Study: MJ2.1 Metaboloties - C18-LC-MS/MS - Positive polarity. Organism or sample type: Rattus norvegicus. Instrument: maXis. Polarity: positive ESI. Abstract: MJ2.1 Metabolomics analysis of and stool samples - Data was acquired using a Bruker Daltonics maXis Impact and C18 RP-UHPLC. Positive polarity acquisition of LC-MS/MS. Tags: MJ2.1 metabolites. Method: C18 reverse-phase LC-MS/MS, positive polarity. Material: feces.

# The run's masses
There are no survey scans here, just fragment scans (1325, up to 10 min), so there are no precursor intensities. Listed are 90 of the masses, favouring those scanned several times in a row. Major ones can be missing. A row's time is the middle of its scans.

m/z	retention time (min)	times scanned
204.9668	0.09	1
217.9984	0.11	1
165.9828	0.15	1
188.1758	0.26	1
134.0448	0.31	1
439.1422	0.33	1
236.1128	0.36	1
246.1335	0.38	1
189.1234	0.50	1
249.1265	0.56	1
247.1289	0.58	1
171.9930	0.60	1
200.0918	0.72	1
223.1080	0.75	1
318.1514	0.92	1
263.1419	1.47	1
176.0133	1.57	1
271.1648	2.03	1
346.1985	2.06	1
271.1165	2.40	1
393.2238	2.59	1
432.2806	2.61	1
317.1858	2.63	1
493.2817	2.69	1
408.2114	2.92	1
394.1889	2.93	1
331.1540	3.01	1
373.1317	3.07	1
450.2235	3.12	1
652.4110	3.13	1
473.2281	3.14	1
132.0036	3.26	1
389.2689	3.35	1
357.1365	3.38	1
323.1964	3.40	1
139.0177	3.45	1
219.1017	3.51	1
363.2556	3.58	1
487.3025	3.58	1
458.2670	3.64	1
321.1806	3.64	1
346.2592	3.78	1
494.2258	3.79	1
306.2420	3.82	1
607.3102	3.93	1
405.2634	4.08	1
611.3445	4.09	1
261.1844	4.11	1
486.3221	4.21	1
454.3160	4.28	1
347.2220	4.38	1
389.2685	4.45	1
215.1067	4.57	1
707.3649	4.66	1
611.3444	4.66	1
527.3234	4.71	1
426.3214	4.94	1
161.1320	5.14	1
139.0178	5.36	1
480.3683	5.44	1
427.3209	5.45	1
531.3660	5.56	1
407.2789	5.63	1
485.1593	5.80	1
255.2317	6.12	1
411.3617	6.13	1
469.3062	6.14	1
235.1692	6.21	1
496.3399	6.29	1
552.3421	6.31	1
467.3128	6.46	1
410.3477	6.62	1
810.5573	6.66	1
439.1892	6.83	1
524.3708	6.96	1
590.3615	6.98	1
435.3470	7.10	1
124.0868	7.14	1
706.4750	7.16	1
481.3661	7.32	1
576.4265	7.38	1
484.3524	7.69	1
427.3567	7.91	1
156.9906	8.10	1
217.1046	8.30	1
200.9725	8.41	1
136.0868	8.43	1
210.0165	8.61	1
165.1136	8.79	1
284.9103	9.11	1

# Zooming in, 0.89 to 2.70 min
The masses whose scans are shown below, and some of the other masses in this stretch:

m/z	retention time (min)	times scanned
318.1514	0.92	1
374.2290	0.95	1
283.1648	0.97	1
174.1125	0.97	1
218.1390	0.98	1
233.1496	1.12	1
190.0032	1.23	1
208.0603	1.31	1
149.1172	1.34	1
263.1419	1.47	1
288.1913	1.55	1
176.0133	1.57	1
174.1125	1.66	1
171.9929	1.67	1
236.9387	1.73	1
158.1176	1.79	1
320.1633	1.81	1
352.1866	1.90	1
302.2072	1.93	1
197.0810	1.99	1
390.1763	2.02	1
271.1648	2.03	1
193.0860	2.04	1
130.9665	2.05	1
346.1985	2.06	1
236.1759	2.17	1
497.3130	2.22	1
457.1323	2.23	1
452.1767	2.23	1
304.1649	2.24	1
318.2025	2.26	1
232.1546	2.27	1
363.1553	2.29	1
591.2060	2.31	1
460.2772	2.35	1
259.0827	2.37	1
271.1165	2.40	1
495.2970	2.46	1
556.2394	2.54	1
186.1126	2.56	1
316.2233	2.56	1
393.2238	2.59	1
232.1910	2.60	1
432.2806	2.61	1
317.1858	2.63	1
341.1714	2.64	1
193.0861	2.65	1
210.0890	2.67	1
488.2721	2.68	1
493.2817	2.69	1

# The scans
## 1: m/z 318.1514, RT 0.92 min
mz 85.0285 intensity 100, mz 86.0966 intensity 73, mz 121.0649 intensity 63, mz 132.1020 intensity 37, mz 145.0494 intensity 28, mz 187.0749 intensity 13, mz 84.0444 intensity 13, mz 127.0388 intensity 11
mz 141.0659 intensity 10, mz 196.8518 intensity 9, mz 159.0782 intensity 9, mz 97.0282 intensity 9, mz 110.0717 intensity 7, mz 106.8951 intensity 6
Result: Fragments with one fitting formula: 132.1020 C6H14NO2+, 121.0649 C8H9O+, 86.0966 C5H12N+, 85.0285 C4H5O2+, 84.0444 C4H6NO+. Candidate ion formulas, none certain: C18H21FNO3+, score 0.10.

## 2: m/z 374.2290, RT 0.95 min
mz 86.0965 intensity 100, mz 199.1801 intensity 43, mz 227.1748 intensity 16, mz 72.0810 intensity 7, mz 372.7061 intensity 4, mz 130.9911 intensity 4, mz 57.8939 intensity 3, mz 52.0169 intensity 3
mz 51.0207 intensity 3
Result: Assigned ions: 227.1748 C12H23N2O2+, 199.1801 C11H23N2O+, 86.0965 C5H12N+, 72.0810 C4H10N+. Ion C17H32N3O6+, likely [M+H]+ of C17H31N3O6; structure open. (p = 0.98).
Ranked candidates for C17H31N3O6 [M+H]+: Ile-Ile-Glu, CCC(C)C(N)C(=O)NC(C(=O)NC(CCC(=O)O)C(=O)O)C(C)CC 6%; Leu-Leu-Glu, CC(C)CC(N)C(=O)NC(CC(C)C)C(=O)NC(CCC(=O)O)C(=O)O 6%; Ile-Leu-Glu, CCC(C)C(N)C(=O)NC(CC(C)C)C(=O)NC(CCC(=O)O)C(=O)O 5%; not listed 83%

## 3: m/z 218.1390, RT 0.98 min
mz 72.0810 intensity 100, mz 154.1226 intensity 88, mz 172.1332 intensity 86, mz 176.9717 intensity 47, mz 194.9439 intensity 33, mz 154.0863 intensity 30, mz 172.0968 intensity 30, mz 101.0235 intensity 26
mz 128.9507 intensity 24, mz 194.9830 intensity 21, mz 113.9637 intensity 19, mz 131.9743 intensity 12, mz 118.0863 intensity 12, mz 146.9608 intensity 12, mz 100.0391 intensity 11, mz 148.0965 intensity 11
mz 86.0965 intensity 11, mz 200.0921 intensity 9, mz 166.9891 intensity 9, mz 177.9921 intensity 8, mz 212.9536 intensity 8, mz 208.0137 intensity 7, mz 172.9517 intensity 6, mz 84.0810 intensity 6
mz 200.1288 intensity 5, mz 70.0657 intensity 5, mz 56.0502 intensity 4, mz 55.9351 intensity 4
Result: Composition C10H20NO4+; not identified further. (p = 1.00) Likely class: Carboxylic acids and derivatives.

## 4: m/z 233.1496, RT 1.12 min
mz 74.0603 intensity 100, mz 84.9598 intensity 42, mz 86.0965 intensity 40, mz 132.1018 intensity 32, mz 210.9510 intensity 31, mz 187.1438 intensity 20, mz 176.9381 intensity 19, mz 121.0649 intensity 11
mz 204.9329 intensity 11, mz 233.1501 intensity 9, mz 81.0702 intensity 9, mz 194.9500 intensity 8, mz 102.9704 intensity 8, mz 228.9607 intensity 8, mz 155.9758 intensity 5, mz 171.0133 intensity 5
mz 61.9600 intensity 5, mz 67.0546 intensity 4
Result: Peaks explained: 86.0965 C5H12N+, 74.0603 C3H8NO+. Ion C10H21N2O4+, likely [M+H]+ of C10H20N2O4; structure open. (p = 0.98).
Ranked candidates for C10H20N2O4 [M+H]+: Threonylleucine, CC(C)CC(NC(=O)C(N)C(C)O)C(=O)O 17%; Thr-Ile, CCC(C)C(NC(=O)C(N)C(C)O)C(=O)O 8%; not listed 75%

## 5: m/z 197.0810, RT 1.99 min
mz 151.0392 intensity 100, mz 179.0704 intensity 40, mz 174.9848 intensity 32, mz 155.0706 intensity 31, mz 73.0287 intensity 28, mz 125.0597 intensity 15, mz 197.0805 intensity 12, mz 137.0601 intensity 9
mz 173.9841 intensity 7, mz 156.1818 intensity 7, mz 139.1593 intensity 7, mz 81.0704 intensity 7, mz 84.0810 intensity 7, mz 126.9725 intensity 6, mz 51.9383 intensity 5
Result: Fragments: 179.0704 C10H11O3+, 155.0706 C8H11O3+, 151.0392 C8H7O3+, 137.0601 C8H9O2+, 125.0597 C7H9O2+, 73.0287 C3H5O2+. Composition C10H13O4+; not identified further. (p = 0.98).
Ranked candidates for C10H12O4 [M+H]+: beta-Hydroxypropiovanillone, COc1cc(C(=O)CCO)ccc1O 13%; 7-(1-hydroxypropan-2-yl)-1,3-benzodioxol-5-ol, CC(CO)c1cc(O)cc2c1OCO2 5%; not listed 82%

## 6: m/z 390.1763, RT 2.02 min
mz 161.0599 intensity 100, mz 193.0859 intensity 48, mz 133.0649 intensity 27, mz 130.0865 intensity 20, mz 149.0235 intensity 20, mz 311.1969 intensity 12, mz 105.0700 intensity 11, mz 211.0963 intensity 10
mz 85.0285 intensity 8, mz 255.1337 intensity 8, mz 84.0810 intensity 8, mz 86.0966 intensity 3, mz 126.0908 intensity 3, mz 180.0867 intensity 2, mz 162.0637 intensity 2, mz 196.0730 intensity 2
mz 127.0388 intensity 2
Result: Fragments: 193.0859 C11H13O3+, 161.0599 C10H9O2+, 133.0649 C9H9O+. Composition C17H28NO9+; not identified further. (p = 1.00) Likely class: Organooxygen compounds.

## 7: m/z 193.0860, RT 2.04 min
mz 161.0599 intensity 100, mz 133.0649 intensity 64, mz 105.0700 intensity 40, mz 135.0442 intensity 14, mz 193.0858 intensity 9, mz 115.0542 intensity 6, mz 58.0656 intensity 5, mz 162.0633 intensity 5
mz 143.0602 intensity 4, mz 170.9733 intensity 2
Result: Fragment formulas: 161.0599 C10H9O2+, 135.0442 C8H7O2+, 133.0649 C9H9O+, 105.0700 C8H9+. Composition C11H13O3+; not identified further. (p = 1.00) Likely class: Phenols.

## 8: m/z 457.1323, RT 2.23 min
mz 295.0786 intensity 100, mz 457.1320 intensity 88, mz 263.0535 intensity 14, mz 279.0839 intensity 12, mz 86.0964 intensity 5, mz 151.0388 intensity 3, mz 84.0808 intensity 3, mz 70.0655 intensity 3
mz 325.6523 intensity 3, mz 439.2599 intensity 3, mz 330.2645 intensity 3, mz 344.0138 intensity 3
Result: Fragment formulas: 295.0786 C12H16NaO7+, 279.0839 C12H16NaO6+, 263.0535 C11H12NaO6+. Ion C18H26NaO12+, likely [M+Na]+ of C18H26O12; structure open. (p = 0.97). Likely class: Prenol lipids.
Ranked candidates for C18H26O12 [M+Na]+: COC(=O)CC1C(C(=O)OC)=COC(OC2OC(CO)C(O)C(O)C2O)C1=CCO 40%; not listed 60%

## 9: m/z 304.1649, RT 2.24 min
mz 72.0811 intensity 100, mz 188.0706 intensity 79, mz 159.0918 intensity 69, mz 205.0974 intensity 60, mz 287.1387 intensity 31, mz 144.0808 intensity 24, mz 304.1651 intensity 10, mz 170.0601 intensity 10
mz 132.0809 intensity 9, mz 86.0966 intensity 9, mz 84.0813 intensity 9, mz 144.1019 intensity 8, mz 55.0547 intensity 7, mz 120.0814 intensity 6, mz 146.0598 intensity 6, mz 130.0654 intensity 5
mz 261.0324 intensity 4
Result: Neutral losses: H3N (ammonia) to 287.1387. Characteristic ions: 159.0918 tryptophan immonium, 72.0811 valine immonium. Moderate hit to Val-trp, CC(C)C(N)C(=O)NC(Cc1c[nH]c2ccccc12)C(=O)O; C16H21N3O3 as [M+H]+. The formula is firmer than the structure. (Organic acids and derivatives > Carboxylic acids and derivatives)

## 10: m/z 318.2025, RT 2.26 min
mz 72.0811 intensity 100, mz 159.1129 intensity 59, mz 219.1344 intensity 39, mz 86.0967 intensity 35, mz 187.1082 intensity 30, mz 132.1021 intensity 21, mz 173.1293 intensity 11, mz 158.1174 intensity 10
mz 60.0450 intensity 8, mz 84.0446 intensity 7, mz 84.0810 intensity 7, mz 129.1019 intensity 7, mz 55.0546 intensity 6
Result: Peaks explained: 219.1344 C9H19N2O4+, 159.1129 C7H15N2O2+, 72.0811 C4H10N+. Ion C14H28N3O5+, likely [M+H]+ of C14H27N3O5; structure open. (p = 0.99) Likely class: Polypeptides.

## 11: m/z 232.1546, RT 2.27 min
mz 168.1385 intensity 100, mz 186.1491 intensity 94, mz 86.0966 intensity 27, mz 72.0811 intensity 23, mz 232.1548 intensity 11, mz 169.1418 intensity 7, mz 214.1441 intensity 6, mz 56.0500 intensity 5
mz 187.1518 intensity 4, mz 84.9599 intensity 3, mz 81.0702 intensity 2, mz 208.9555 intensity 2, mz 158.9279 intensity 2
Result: Composition C11H22NO4+; not identified further. (p = 1.00) Likely class: Carboxylic acids and derivatives.

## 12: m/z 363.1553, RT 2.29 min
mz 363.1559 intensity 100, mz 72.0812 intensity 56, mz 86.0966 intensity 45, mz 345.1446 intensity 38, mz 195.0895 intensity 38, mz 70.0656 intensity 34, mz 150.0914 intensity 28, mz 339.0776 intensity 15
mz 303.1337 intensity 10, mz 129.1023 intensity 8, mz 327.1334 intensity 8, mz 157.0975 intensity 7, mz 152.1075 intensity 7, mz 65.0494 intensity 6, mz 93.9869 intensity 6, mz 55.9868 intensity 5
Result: Best ion formula, uncertain: C18H23N2O6+. This ion alone may not settle the call. (p = 0.66)

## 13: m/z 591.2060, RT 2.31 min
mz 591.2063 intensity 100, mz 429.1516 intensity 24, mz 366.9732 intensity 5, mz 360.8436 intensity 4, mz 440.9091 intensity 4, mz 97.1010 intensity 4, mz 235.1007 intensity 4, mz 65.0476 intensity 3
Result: Fragments with one fitting formula: 97.1010 C7H13+. Candidate ion formulas, none certain: C33H37O6P2+, score 0.14.

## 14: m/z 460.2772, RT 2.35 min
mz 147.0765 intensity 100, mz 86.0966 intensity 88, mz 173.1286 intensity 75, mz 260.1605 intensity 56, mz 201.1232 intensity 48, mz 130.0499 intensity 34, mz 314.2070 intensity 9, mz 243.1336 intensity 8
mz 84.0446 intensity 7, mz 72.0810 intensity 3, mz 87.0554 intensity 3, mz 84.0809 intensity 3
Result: Fragment formulas: 260.1605 C11H22N3O4+, 173.1286 C8H17N2O2+, 147.0765 C5H11N2O3+, 86.0966 C5H12N+. Ion C20H38N5O7+, likely [M+H]+ of C20H37N5O7; structure open. (p = 1.00)

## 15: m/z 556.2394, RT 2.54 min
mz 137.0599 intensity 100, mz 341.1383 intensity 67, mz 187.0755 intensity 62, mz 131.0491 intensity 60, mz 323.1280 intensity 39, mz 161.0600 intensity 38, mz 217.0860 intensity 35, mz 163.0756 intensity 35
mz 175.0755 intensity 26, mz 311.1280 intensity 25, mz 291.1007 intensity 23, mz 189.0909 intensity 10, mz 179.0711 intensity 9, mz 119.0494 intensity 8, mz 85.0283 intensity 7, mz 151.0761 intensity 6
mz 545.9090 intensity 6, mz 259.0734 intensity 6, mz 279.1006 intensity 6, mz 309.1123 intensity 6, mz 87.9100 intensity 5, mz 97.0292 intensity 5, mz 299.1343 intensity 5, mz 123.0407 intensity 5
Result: Assigned product ions: 217.0860 C13H13O3+, 187.0755 C12H11O2+, 163.0756 C10H11O2+, 161.0600 C10H9O2+, 137.0599 C8H9O2+, 131.0491 C9H7O+. Tentatively COc1cc(C(OC2OC(CO)C(O)C(O)C2O)C(CO)Oc2ccc(C=CCO)cc2OC)ccc1O or a related isomer (C26H34O12, [M+NH4]+). (p = 0.52) Likely class: Lignan glycosides.

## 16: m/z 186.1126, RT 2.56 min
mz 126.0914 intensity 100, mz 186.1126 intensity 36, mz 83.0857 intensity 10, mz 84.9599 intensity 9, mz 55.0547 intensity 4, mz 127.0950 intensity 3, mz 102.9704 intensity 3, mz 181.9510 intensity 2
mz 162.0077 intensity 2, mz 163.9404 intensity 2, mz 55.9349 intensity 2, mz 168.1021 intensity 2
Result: Neutral losses: C2H4O2 to 126.0914. Best ion formula, uncertain: C9H16NO3+. This ion alone may not settle the call. (p = 0.89)

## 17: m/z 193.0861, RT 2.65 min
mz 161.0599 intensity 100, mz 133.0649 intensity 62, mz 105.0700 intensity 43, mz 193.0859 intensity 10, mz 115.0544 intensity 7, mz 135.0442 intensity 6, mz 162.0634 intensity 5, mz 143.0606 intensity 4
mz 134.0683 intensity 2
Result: Fragments: 161.0599 C10H9O2+, 133.0649 C9H9O+, 115.0544 C9H7+, 105.0700 C8H9+. Composition C11H13O3+; not identified further. (p = 1.00) Likely class: Phenols.

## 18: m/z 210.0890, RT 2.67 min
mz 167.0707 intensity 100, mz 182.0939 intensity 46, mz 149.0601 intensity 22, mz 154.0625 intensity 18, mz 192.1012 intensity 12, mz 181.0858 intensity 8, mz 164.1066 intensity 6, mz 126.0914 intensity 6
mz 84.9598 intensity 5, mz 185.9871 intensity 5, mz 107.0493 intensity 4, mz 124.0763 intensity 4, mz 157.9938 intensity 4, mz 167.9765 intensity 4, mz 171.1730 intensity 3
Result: Neutral losses: CO to 182.0939. Fragments with one fitting formula: 126.0914 C7H12NO+. Candidate ion formulas, none certain: C7H17NO4P+, score 0.58.

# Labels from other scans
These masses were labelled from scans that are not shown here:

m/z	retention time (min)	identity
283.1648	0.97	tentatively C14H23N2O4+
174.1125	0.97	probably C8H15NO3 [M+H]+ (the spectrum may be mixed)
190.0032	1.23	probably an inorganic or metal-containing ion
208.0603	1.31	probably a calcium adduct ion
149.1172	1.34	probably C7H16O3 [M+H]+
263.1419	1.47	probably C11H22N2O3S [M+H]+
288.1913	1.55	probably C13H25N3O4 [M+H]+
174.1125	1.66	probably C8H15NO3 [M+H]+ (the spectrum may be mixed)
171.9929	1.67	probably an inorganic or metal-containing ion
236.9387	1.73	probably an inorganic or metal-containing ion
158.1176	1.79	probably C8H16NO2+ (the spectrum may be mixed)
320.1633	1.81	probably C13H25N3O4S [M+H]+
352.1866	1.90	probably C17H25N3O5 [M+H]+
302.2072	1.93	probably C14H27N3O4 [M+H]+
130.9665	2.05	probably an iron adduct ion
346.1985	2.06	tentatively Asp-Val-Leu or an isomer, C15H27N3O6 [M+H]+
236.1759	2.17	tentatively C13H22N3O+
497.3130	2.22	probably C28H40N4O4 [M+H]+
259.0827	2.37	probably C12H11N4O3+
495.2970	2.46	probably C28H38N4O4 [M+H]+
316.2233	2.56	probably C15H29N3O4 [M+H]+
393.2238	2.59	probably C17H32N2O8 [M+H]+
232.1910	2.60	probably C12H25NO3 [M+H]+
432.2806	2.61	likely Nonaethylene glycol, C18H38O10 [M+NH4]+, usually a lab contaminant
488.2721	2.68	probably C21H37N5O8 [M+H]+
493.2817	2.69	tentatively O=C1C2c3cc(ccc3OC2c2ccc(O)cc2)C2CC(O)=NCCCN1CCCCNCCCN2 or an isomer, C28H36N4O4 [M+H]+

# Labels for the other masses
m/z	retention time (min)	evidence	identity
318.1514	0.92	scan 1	unknown
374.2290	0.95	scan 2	probably C17H31N3O6 [M+H]+
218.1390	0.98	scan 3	C10H20NO4+
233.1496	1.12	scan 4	probably C10H20N2O4 [M+H]+
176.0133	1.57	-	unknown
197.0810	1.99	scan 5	C10H13O4+
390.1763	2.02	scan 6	C17H28NO9+
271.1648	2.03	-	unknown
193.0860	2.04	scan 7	C11H13O3+
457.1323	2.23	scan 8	probably C18H26O12 [M+Na]+
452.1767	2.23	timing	probably [M+NH4]+ of the molecule that gives 457.1323 (C18H26O12)
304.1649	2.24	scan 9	tentatively Val-trp or an isomer, C16H21N3O3 [M+H]+
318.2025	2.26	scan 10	probably C14H27N3O5 [M+H]+
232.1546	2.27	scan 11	C11H22NO4+
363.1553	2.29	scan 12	tentatively C18H23N2O6+
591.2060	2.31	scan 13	unknown
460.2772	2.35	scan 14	probably C20H37N5O7 [M+H]+
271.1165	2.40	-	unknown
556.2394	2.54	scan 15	tentatively COc1cc(C(OC2OC(CO)C(O)C(O)C2O)C(CO)Oc2ccc(C=CCO)cc2OC)ccc1O or an isomer, C26H34O12 [M+NH4]+
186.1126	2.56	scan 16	tentatively C9H16NO3+
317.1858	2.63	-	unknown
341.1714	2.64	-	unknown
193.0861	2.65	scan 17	C11H13O3+
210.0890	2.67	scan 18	unknown

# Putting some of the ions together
- At 2.23 min, 2 masses probably come from one molecule, C18H26O12: 457.1323 [M+Na]+ and 452.1767 [M+NH4]+.